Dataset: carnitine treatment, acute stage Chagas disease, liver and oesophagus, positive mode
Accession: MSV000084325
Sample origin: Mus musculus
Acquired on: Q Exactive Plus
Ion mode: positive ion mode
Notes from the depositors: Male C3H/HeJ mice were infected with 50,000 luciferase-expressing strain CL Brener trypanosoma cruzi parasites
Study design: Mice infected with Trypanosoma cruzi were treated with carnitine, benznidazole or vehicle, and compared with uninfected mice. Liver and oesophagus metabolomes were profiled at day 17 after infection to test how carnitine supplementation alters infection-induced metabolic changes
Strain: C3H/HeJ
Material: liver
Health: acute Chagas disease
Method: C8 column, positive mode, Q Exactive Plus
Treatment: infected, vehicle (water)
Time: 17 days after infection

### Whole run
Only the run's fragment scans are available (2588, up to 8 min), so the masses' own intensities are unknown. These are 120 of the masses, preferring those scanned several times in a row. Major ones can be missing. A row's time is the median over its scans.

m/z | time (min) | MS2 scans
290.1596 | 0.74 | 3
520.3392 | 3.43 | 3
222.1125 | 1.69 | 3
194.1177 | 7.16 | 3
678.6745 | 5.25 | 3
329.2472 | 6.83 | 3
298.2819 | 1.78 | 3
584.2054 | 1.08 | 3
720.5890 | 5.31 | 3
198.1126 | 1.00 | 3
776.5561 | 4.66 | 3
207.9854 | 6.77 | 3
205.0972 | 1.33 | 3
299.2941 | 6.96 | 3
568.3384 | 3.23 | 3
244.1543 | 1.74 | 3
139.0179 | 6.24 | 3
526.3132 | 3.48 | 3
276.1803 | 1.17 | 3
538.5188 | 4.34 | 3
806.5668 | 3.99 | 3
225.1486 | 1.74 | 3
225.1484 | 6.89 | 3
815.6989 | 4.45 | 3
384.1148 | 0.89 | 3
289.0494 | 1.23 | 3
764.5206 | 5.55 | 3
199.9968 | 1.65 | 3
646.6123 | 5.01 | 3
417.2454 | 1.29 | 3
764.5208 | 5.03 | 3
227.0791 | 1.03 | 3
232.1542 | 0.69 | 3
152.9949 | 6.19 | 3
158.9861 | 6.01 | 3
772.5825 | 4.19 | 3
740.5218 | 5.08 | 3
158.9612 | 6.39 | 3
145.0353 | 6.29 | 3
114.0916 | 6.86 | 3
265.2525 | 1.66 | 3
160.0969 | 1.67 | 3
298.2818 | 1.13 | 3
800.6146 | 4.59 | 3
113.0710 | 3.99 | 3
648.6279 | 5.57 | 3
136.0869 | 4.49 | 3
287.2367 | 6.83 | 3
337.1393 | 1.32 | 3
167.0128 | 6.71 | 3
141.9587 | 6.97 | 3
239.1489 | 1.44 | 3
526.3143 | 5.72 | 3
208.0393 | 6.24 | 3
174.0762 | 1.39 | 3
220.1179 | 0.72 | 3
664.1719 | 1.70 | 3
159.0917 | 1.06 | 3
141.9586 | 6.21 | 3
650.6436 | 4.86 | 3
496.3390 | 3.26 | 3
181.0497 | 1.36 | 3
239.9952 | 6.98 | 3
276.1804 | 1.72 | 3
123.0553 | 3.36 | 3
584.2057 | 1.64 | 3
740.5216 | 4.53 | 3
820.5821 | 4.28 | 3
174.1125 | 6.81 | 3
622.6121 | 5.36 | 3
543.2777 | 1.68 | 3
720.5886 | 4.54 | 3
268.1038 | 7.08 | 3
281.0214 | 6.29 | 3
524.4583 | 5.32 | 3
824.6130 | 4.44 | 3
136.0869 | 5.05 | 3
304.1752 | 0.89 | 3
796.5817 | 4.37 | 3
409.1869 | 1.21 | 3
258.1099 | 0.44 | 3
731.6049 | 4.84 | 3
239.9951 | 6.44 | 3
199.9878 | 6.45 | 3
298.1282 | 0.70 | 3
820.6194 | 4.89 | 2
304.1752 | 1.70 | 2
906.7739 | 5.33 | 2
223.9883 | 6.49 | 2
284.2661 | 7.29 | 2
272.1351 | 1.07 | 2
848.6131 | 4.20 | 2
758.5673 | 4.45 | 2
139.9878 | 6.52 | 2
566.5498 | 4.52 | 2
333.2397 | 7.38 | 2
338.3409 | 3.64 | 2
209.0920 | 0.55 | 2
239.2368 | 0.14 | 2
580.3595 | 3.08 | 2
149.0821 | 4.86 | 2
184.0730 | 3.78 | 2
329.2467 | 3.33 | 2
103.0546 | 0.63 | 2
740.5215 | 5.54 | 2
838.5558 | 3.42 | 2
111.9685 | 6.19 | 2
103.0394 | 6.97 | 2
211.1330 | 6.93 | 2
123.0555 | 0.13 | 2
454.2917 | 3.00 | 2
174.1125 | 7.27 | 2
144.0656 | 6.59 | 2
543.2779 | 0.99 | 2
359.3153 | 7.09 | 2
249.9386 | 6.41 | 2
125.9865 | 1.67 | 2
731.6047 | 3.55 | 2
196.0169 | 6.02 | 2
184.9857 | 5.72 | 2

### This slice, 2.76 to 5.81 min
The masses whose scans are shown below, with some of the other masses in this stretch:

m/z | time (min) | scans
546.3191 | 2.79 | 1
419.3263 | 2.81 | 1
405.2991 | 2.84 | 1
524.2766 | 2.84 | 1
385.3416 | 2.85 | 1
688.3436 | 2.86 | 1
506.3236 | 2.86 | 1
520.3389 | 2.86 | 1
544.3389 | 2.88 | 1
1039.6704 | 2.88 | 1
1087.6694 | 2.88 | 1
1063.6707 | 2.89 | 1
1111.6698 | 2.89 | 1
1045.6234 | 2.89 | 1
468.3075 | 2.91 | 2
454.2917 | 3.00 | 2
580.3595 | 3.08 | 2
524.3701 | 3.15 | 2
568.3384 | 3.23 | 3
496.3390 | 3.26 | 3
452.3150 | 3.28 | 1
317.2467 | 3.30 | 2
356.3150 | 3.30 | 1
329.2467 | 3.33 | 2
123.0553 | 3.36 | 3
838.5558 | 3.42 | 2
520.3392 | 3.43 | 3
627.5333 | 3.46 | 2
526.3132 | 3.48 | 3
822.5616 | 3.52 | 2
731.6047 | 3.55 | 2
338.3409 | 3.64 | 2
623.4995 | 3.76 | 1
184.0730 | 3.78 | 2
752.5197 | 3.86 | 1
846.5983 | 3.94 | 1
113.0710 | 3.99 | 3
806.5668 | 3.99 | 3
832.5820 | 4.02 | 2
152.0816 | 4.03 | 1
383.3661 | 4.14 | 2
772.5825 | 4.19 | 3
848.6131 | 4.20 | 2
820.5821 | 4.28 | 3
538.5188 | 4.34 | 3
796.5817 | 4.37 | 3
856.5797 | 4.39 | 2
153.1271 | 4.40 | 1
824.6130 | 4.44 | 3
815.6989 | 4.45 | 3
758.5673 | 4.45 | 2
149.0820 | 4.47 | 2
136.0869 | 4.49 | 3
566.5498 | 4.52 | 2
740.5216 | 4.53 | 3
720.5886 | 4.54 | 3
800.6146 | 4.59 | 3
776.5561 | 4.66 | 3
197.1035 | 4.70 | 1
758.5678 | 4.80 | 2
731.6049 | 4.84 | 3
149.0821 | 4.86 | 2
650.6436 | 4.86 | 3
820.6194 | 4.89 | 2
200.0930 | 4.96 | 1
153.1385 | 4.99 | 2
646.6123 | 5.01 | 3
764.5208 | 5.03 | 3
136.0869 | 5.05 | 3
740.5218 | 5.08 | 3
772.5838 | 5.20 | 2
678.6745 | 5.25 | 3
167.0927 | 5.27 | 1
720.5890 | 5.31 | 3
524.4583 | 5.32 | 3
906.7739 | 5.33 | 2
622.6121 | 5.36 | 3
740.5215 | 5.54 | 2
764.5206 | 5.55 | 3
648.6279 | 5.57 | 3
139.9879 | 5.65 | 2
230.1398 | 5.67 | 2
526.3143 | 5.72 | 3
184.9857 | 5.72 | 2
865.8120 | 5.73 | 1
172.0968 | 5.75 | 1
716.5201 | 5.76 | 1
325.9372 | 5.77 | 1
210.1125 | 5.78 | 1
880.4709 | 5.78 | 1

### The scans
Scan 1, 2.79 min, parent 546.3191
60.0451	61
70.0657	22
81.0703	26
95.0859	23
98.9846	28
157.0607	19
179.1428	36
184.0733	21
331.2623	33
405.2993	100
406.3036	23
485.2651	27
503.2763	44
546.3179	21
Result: Best ion formula, uncertain: C27H49NO8P+. A better scan would help confirm this. (p = 0.87).
Peaks: 60.0451: C2H6NO+ | 70.0657: C4H8N+ | 81.0703: C6H9+ | 95.0859: C7H11+ | 98.9846: H4O4P+ | 179.1428: C12H19O+ | 184.0733: C5H15NO4P+ | 331.2623: C22H35O2+ | 405.2993: C25H41O4+ | 485.2651: C25H42O7P+ (C2H7NO lost) | 503.2763: C25H44O8P+ (C2H5N lost) | 546.3179: C27H49NO8P+ (precursor)

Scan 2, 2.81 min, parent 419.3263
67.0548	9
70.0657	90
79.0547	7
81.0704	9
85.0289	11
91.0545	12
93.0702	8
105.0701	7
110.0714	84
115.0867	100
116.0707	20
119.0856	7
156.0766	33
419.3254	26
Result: Ion C25H43N2O3+, likely [M+H]+ of C25H42N2O3; structure open. (p = 0.78).
Peaks: 67.0548: C5H7+ | 70.0657: C4H8N+ | 79.0547: C6H7+ | 81.0704: C6H9+ | 85.0289: C4H5O2+ | 91.0545: C7H7+ | 93.0702: C7H9+ | 105.0701: C8H9+ | 115.0867: C5H11N2O+ | 116.0707: C5H10NO2+ | 119.0856: C9H11+ | 419.3254: C25H43N2O3+ (precursor)

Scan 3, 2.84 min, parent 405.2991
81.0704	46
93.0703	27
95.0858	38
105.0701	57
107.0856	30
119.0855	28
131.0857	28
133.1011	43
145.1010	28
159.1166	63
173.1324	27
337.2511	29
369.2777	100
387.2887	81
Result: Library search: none. Formula: undetermined. Mass differences fit H2O to 387.2887, 2 H2O to 369.2777. Low-mass fragments fit 173.1324 C13H17+, 159.1166 C12H15+, 145.1010 C11H13+, 133.1011 C10H13+, 131.0857 C10H11+, 119.0855 C9H11+, 107.0856 C8H11+, 105.0701 C8H9+, 95.0858 C7H11+, 93.0703 C7H9+, 81.0704 C6H9+.

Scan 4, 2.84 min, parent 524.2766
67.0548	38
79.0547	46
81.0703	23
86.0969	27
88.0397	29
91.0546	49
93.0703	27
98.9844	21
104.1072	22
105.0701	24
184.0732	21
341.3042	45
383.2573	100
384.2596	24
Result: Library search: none. Ranked ion formulas (unconfirmed): C27H43NO7P+, score 0.74. The first would be C27H42NO7P as [M+H]+. Assuming C27H43NO7P+: assigned ions: 184.0732 C5H15NO4P+, 105.0701 C8H9+, 104.1072 C5H14NO+, 98.9844 H4O4P+, 93.0703 C7H9+, 91.0546 C7H7+, 88.0397 C3H6NO2+, 86.0969 C5H12N+, 81.0703 C6H9+, 79.0547 C6H7+, 67.0548 C5H7+. Mass differences fit C2H8NO4P to 383.2573.

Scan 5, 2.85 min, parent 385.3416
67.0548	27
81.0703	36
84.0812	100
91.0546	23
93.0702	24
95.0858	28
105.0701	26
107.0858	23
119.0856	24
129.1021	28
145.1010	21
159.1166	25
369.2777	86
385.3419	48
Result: Ion C22H45N2O3+, likely [M+H]+ of C22H44N2O3; structure open. (p = 0.93). Likely class: Carboxylic acids and derivatives.
Candidates for C22H44N2O3 [M+H]+, with the chance of each: 2-amino-6-(hexadecanoylamino)hexanoic acid, CCCCCCCCCCCCCCCC(=O)NCCCCC(N)C(=O)O (14%) | not listed (86%)
Peaks: 67.0548: C5H7+ | 81.0703: C6H9+ | 84.0812: C5H10N+ | 91.0546: C7H7+ | 93.0702: C7H9+ | 95.0858: C7H11+ | 105.0701: C8H9+ | 107.0858: C8H11+ | 119.0856: C9H11+ | 129.1021: C6H13N2O+ | 145.1010: C11H13+ | 159.1166: C12H15+ | 385.3419: C22H45N2O3+ (precursor)

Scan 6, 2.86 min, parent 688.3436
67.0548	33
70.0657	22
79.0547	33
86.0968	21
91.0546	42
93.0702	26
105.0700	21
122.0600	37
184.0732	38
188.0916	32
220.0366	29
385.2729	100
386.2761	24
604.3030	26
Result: [M+H]+ of C33H54NO12P; a weak lead is CCC=CCC=CCC=CCC=CCC=CCC=CCCC(=O)OC(CO)COP(=O)(O)OCCNCC1(O)OCC(O)C(O)C1O or something close to it. (p = 0.51).
Peaks: 67.0548: C5H7+ | 70.0657: C4H8N+ | 79.0547: C6H7+ | 86.0968: C5H12N+ | 91.0546: C7H7+ | 93.0702: C7H9+ | 105.0700: C8H9+ | 122.0600: C7H8NO+ | 184.0732: C5H15NO4P+ | 188.0916: C8H14NO4+ | 220.0366: C7H11NO5P+ | 604.3030: C32H47NO8P+

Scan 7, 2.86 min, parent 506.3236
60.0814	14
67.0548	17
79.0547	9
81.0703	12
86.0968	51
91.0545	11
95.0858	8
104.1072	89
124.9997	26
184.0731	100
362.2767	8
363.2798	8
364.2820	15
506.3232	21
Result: Ion C25H49NO7P+, likely [M+H]+ of C25H48NO7P; structure open. (p = 0.92). Likely class: Glycerophospholipids.
Peaks: 60.0814: C3H10N+ | 67.0548: C5H7+ | 79.0547: C6H7+ | 81.0703: C6H9+ | 86.0968: C5H12N+ | 91.0545: C7H7+ | 95.0858: C7H11+ | 104.1072: C5H14NO+ | 124.9997: C2H6O4P+ | 184.0731: C5H15NO4P+ | 506.3232: C25H49NO7P+ (precursor)

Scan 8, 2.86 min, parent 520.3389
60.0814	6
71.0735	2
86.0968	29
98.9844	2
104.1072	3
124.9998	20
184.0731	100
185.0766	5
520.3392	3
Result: Lipid: LPC 18:2 (C26H50NO7P, [M+H]+).
Peaks: 60.0814: C3H10N+ | 86.0968: C5H12N+ | 124.9998: C2H6O4P+ | 184.0731: C5H15NO4P+ | 520.3392: C26H51NO7P+ (precursor)

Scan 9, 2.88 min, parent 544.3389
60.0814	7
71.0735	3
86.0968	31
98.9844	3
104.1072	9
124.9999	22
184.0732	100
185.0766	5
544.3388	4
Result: Best ion formula, uncertain: C26H52NNaO7P+. (p = 0.87). Likely class: Glycerophospholipids. Another ion of the same compound would help confirm this.
Peaks: 60.0814: C3H10N+ | 86.0968: C5H12N+ | 104.1072: C5H14NO+ | 544.3388: C26H52NNaO7P+ (precursor)

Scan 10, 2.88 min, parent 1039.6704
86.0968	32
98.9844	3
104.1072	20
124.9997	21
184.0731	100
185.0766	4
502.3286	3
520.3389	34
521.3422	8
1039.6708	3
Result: Elutes with scan 8, and together they fit one molecule, C26H50NO7P, as [M+H]+ there and [2M+H]+ here. The ion is then C52H101N2O14P2+.
Peaks: 86.0968: C5H12N+ | 104.1072: C5H14NO+ | 124.9997: C2H6O4P+ | 184.0731: C5H15NO4P+ | 1039.6708: C52H101N2O14P2+ (precursor)

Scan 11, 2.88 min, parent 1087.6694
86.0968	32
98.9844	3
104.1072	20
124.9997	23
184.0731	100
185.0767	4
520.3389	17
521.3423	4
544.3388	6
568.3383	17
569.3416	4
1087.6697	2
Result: Best ion formula, uncertain: C56H101N2O14P2+. (p = 0.59).
Peaks: 86.0968: C5H12N+ | 104.1072: C5H14NO+ | 124.9997: C2H6O4P+ | 184.0731: C5H15NO4P+ | 1087.6697: C56H101N2O14P2+ (precursor)

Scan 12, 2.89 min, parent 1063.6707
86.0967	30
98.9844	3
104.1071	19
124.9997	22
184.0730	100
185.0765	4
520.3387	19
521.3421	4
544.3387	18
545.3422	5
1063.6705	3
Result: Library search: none. Formula: undetermined. Low-mass fragments fit 104.1071 C5H14NO+, 86.0967 C5H12N+.

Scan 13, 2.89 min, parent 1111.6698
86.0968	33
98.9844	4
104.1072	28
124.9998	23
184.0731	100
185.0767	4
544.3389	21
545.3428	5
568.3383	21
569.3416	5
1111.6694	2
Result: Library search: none. Formula: undetermined. Low-mass fragments fit 104.1072 C5H14NO+, 86.0968 C5H12N+.

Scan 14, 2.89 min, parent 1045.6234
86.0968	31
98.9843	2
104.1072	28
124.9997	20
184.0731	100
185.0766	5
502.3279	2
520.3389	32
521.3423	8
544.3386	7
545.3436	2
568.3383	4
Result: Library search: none. Formula: undetermined. Low-mass fragments fit 104.1072 C5H14NO+, 86.0968 C5H12N+.

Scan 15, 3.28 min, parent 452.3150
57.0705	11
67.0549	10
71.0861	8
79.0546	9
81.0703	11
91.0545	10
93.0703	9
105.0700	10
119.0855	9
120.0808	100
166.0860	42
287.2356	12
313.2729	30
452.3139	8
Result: Ion C29H42NO3+, likely [M+H]+ of C29H41NO3; structure open. (p = 0.97). Likely class: Carboxylic acids and derivatives.
Peaks: 57.0705: C4H9+ | 67.0549: C5H7+ | 71.0861: C5H11+ | 79.0546: C6H7+ | 81.0703: C6H9+ | 91.0545: C7H7+ | 93.0703: C7H9+ | 105.0700: C8H9+ | 119.0855: C9H11+ | 120.0808: C8H10N+ | 166.0860: C9H12NO2+ | 313.2729: C19H37O3+ | 452.3139: C29H42NO3+ (precursor)

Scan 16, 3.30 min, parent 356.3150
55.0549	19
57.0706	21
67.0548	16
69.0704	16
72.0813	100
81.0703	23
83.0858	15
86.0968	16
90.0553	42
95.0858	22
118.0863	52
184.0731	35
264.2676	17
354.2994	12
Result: Level 3: C21H41NO3 | [M+H]+ | N(C(=O)CCCCCCCCCCCCCCC)C(C(=O)O)C(C)C or isomer Could also be CCCCCCCCCCCCCCCC(=O)NC(CCC)C(=O)O.
Peaks: 55.0549: C4H7+ | 57.0706: C4H9+ | 67.0548: C5H7+ | 69.0704: C5H9+ | 72.0813: C4H10N+ | 81.0703: C6H9+ | 83.0858: C6H11+ | 95.0858: C7H11+ | 118.0863: C5H12NO2+

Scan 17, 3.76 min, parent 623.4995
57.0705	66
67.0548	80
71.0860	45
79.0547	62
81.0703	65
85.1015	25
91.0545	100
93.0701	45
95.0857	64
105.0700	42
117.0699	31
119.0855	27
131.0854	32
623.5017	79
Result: Best ion formula, uncertain: C41H67O4+.
Peaks: 57.0705: C4H9+ | 67.0548: C5H7+ | 71.0860: C5H11+ | 79.0547: C6H7+ | 81.0703: C6H9+ | 85.1015: C6H13+ | 91.0545: C7H7+ | 93.0701: C7H9+ | 95.0857: C7H11+ | 105.0700: C8H9+ | 117.0699: C9H9+ | 119.0855: C9H11+ | 131.0854: C10H11+ | 623.5017: C41H67O4+ (precursor)

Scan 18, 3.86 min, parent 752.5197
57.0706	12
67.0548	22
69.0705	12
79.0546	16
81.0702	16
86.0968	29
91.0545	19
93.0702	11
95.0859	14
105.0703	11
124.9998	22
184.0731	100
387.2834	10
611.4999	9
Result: Best ion formula, uncertain: C42H75NO8P+. (p = 0.70).
Peaks: 57.0706: C4H9+ | 67.0548: C5H7+ | 69.0705: C5H9+ | 79.0546: C6H7+ | 81.0702: C6H9+ | 86.0968: C5H12N+ | 91.0545: C7H7+ | 93.0702: C7H9+ | 95.0859: C7H11+ | 105.0703: C8H9+ | 124.9998: C2H6O4P+ | 184.0731: C5H15NO4P+

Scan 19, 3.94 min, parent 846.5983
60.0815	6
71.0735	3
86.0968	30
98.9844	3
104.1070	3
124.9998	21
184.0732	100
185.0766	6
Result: Best ion formula, uncertain: C49H85NO8P+. (p = 0.82). Likely class: Glycerophospholipids.
Peaks: 60.0815: C3H10N+ | 86.0968: C5H12N+ | 124.9998: C2H6O4P+ | 184.0732: C5H15NO4P+

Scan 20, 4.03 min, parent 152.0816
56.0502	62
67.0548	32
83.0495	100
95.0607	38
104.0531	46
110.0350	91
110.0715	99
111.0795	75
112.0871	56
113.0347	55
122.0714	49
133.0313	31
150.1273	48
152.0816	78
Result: Ion C7H10N3O+, likely [M+H]+ of C7H9N3O; structure open. (p = 0.82).
Peaks: 56.0502: C3H6N+ (C4H4N2O lost) | 67.0548: C5H7+ (C2H3N3O lost) | 83.0495: C5H7O+ (C2H3N3 lost) | 95.0607: C5H7N2+ (C2H3NO lost) | 110.0350: C4H4N3O+ (C3H6 lost) | 110.0715: C5H8N3+ (C2H2O lost) | 122.0714: C6H8N3+ (CH2O lost) | 152.0816: C7H10N3O+ (precursor)

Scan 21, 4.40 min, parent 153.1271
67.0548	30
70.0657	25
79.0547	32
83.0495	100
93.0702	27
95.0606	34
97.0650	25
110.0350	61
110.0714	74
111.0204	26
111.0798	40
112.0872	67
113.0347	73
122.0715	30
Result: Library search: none. Formula: undetermined. Mass differences fit C3H6 to 111.0798, C4H8 to 97.0650. Low-mass fragments fit 110.0714 C5H8N3+, 97.0650 C6H9O+, 95.0606 C5H7N2+, 93.0702 C7H9+, 83.0495 C5H7O+, 79.0547 C6H7+, 67.0548 C5H7+.

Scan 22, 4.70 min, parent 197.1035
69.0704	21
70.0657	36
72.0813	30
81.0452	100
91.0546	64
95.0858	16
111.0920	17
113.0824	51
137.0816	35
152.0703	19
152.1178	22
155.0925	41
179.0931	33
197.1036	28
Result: Best ion formula, uncertain: C8H13N4O2+. (p = 0.69).
Peaks: 69.0704: C5H9+ | 70.0657: C4H8N+ | 72.0813: C4H10N+ | 81.0452: C4H5N2+ | 111.0920: C6H11N2+ (C2H2N2O2 lost) | 113.0824: C4H9N4+ (C4H4O2 lost) | 137.0816: C6H9N4+ (C2H4O2 lost) | 155.0925: C6H11N4O+ (C2H2O lost) | 179.0931: C8H11N4O+ (H2O lost) | 197.1036: C8H13N4O2+ (precursor)

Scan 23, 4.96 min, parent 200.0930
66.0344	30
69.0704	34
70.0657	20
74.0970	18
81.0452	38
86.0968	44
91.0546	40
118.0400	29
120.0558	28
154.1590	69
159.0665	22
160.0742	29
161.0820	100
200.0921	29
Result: Best ion formula, uncertain: C10H10N5+. This spectrum alone may not be enough to confirm it. (p = 0.82).
Candidates for C10H9N5 [M+H]+, with the chance of each: 6-methyl-2-(2-methylimidazol-1-yl)pyrimidine-4-carbonitrile, Cc1cc(C#N)nc(-n2ccnc2C)n1 (20%) | not listed (80%)
Peaks: 66.0344: C4H4N+ | 81.0452: C4H5N2+ | 91.0546: C7H7+ | 118.0400: C6H4N3+ (C4H6N2 lost) | 120.0558: C6H6N3+ (C4H4N2 lost) | 159.0665: C8H7N4+ (C2H3N lost) | 160.0742: C8H8N4+• | 161.0820: C8H9N4+ (C2HN lost) | 200.0921: C10H10N5+ (precursor)

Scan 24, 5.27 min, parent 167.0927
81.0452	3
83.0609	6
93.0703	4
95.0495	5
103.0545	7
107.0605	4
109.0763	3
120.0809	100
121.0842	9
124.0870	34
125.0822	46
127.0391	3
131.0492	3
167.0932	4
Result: The ion is C7H11N4O+. Much of the strong signal is not assigned to this ion.

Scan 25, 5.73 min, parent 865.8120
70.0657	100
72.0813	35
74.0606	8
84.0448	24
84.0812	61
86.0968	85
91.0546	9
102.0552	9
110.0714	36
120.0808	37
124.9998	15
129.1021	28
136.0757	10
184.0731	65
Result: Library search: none. Formula: undetermined. Low-mass fragments fit 120.0808 C8H10N+, 110.0714 C5H8N3+, 102.0552 C4H8NO2+, 91.0546 C7H7+, 86.0968 C5H12N+, 84.0812 C5H10N+, 84.0448 C4H6NO+, 74.0606 C3H8NO+, 72.0813 C4H10N+, 70.0657 C4H8N+.

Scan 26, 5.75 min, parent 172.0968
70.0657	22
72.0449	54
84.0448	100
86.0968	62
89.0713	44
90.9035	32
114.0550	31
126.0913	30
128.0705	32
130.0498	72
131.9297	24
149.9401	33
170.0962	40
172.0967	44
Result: Ion C8H14NO3+, likely [M+H]+ of C8H13NO3; structure open. (p = 0.80).
Peaks: 70.0657: C4H8N+ | 72.0449: C3H6NO+ | 84.0448: C4H6NO+ (C4H8O2 lost) | 86.0968: C5H12N+ (C3H2O3 lost) | 114.0550: C5H8NO2+ (C3H6O lost) | 126.0913: C7H12NO+ (CH2O2 lost) | 128.0705: C6H10NO2+ (C2H4O lost) | 130.0498: C5H8NO3+ (C3H6 lost) | 172.0967: C8H14NO3+ (precursor)

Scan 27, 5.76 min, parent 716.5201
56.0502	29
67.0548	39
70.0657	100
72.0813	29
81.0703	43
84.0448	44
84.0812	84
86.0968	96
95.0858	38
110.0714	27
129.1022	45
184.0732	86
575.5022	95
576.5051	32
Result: Best ion formula, uncertain: C39H75NO8P+. (p = 0.54).
Peaks: 56.0502: C3H6N+ | 67.0548: C5H7+ | 70.0657: C4H8N+ | 72.0813: C4H10N+ | 81.0703: C6H9+ | 84.0448: C4H6NO+ | 84.0812: C5H10N+ | 86.0968: C5H12N+ | 95.0858: C7H11+ | 184.0732: C5H15NO4P+ | 575.5022: C37H67O4+

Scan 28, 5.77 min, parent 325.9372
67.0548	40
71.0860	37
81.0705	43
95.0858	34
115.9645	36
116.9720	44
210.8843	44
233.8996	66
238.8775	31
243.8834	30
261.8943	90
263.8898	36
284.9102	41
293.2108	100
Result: Likely inorganic or metal-containing ion. A better scan would help confirm this. (p = 0.78)

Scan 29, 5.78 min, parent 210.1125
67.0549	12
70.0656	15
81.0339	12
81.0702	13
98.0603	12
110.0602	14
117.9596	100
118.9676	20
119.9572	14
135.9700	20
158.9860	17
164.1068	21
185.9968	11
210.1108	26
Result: Best ion formula, uncertain: C11H16NO3+. Much of the strong signal is not assigned to this ion.

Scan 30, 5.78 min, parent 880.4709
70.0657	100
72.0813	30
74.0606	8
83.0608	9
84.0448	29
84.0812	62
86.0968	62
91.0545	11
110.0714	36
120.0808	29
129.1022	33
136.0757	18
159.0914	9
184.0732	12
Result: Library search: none. Formula: undetermined. Low-mass fragments fit 159.0914 C10H11N2+, 120.0808 C8H10N+, 110.0714 C5H8N3+, 91.0545 C7H7+, 86.0968 C5H12N+, 84.0812 C5H10N+, 84.0448 C4H6NO+, 83.0608 C4H7N2+, 74.0606 C3H8NO+, 72.0813 C4H10N+, 70.0657 C4H8N+.

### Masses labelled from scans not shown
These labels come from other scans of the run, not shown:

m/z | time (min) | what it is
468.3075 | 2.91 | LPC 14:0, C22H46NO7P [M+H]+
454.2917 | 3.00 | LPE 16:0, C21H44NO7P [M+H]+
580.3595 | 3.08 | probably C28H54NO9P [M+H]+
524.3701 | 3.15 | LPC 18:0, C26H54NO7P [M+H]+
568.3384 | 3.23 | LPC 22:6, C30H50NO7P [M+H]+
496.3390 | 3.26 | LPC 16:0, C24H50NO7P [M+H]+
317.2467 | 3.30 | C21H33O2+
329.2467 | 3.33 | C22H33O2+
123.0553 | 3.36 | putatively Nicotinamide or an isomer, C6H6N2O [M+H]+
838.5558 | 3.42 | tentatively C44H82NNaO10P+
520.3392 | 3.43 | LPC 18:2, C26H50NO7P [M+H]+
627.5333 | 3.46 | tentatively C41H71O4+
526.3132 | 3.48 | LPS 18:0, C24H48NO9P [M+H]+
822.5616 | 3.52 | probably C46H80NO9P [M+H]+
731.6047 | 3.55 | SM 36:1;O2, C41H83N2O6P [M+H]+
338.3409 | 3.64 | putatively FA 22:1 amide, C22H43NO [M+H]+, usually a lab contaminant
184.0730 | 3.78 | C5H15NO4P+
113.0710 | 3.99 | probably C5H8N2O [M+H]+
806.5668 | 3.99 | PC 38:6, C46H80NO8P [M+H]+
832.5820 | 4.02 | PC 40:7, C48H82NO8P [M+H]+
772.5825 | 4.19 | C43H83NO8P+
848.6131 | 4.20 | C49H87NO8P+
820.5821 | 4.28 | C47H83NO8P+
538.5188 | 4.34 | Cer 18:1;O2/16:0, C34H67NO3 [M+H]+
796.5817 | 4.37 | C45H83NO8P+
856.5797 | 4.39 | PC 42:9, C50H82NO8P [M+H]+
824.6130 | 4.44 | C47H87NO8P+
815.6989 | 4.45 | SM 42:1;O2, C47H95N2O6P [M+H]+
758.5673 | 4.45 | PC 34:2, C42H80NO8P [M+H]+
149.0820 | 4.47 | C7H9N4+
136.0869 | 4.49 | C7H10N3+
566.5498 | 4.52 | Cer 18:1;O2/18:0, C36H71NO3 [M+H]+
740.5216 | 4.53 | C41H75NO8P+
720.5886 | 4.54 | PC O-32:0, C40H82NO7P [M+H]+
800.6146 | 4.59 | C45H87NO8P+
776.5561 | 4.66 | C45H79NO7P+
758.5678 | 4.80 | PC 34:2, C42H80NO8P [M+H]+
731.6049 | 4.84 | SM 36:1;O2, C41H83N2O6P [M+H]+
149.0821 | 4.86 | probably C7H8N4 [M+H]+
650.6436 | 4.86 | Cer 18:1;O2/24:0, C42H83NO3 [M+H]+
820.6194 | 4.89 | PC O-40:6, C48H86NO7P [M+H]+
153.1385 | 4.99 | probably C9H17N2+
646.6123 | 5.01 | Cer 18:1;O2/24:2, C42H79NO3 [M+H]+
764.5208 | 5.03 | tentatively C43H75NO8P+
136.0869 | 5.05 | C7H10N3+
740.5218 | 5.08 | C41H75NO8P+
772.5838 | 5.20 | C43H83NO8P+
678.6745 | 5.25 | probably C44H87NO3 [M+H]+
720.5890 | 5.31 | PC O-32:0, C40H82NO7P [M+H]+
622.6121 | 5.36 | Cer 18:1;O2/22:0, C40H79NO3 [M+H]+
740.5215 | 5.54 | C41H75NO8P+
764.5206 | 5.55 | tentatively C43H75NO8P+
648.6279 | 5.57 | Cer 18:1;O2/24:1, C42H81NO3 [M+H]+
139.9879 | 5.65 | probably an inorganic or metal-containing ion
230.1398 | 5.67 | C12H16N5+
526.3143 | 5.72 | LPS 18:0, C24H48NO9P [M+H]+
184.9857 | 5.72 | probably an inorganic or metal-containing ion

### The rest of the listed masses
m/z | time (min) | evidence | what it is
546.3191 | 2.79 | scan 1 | tentatively C27H49NO8P+
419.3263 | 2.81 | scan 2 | probably C25H42N2O3 [M+H]+
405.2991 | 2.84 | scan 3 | unknown
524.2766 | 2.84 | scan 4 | unknown
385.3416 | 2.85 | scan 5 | probably C22H44N2O3 [M+H]+
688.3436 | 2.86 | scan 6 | tentatively CCC=CCC=CCC=CCC=CCC=CCC=CCCC(=O)OC(CO)COP(=O)(O)OCCNCC1(O)OCC(O)C(O)C1O or an isomer, C33H54NO12P [M+H]+
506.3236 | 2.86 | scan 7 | probably C25H48NO7P [M+H]+
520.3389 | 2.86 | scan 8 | LPC 18:2, C26H50NO7P [M+H]+
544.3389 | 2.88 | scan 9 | tentatively C26H52NNaO7P+
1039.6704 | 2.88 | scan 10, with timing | probably [2M+H]+ of the molecule that gives 520.3389 (LPC 18:2)
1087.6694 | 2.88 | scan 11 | tentatively C56H101N2O14P2+
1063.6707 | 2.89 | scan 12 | unknown
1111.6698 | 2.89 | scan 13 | unknown
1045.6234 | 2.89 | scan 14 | unknown
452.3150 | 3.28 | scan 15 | probably C29H41NO3 [M+H]+
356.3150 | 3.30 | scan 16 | tentatively CCCCCCCCCCCCCCCC(=O)NC(C(=O)O)C(C)C or an isomer, C21H41NO3 [M+H]+
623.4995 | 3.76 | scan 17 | tentatively C41H67O4+
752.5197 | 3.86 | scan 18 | tentatively C42H75NO8P+
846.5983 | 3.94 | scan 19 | tentatively C49H85NO8P+
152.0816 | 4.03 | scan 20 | probably C7H9N3O [M+H]+
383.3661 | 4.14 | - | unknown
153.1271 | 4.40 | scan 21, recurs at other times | unknown (perhaps background, or a peak's tail)
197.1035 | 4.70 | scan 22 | tentatively C8H13N4O2+
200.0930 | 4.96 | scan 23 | tentatively C10H10N5+
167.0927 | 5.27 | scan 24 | probably C7H11N4O+ (the spectrum may be mixed)
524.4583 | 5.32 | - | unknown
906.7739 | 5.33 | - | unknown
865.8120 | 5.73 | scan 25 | unknown
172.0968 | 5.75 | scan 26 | probably C8H13NO3 [M+H]+
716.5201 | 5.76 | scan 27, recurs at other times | tentatively C39H75NO8P+ (perhaps background, or a peak's tail)
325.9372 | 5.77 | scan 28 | probably an inorganic or metal-containing ion
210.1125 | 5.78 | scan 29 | tentatively C11H16NO3+ (the spectrum may be mixed)
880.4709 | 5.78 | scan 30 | unknown

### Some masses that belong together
- At 2.86 min, 2 masses probably come from one molecule, LPC 18:2 (C26H50NO7P): 520.3389 [M+H]+ and 1039.6704 [2M+H]+.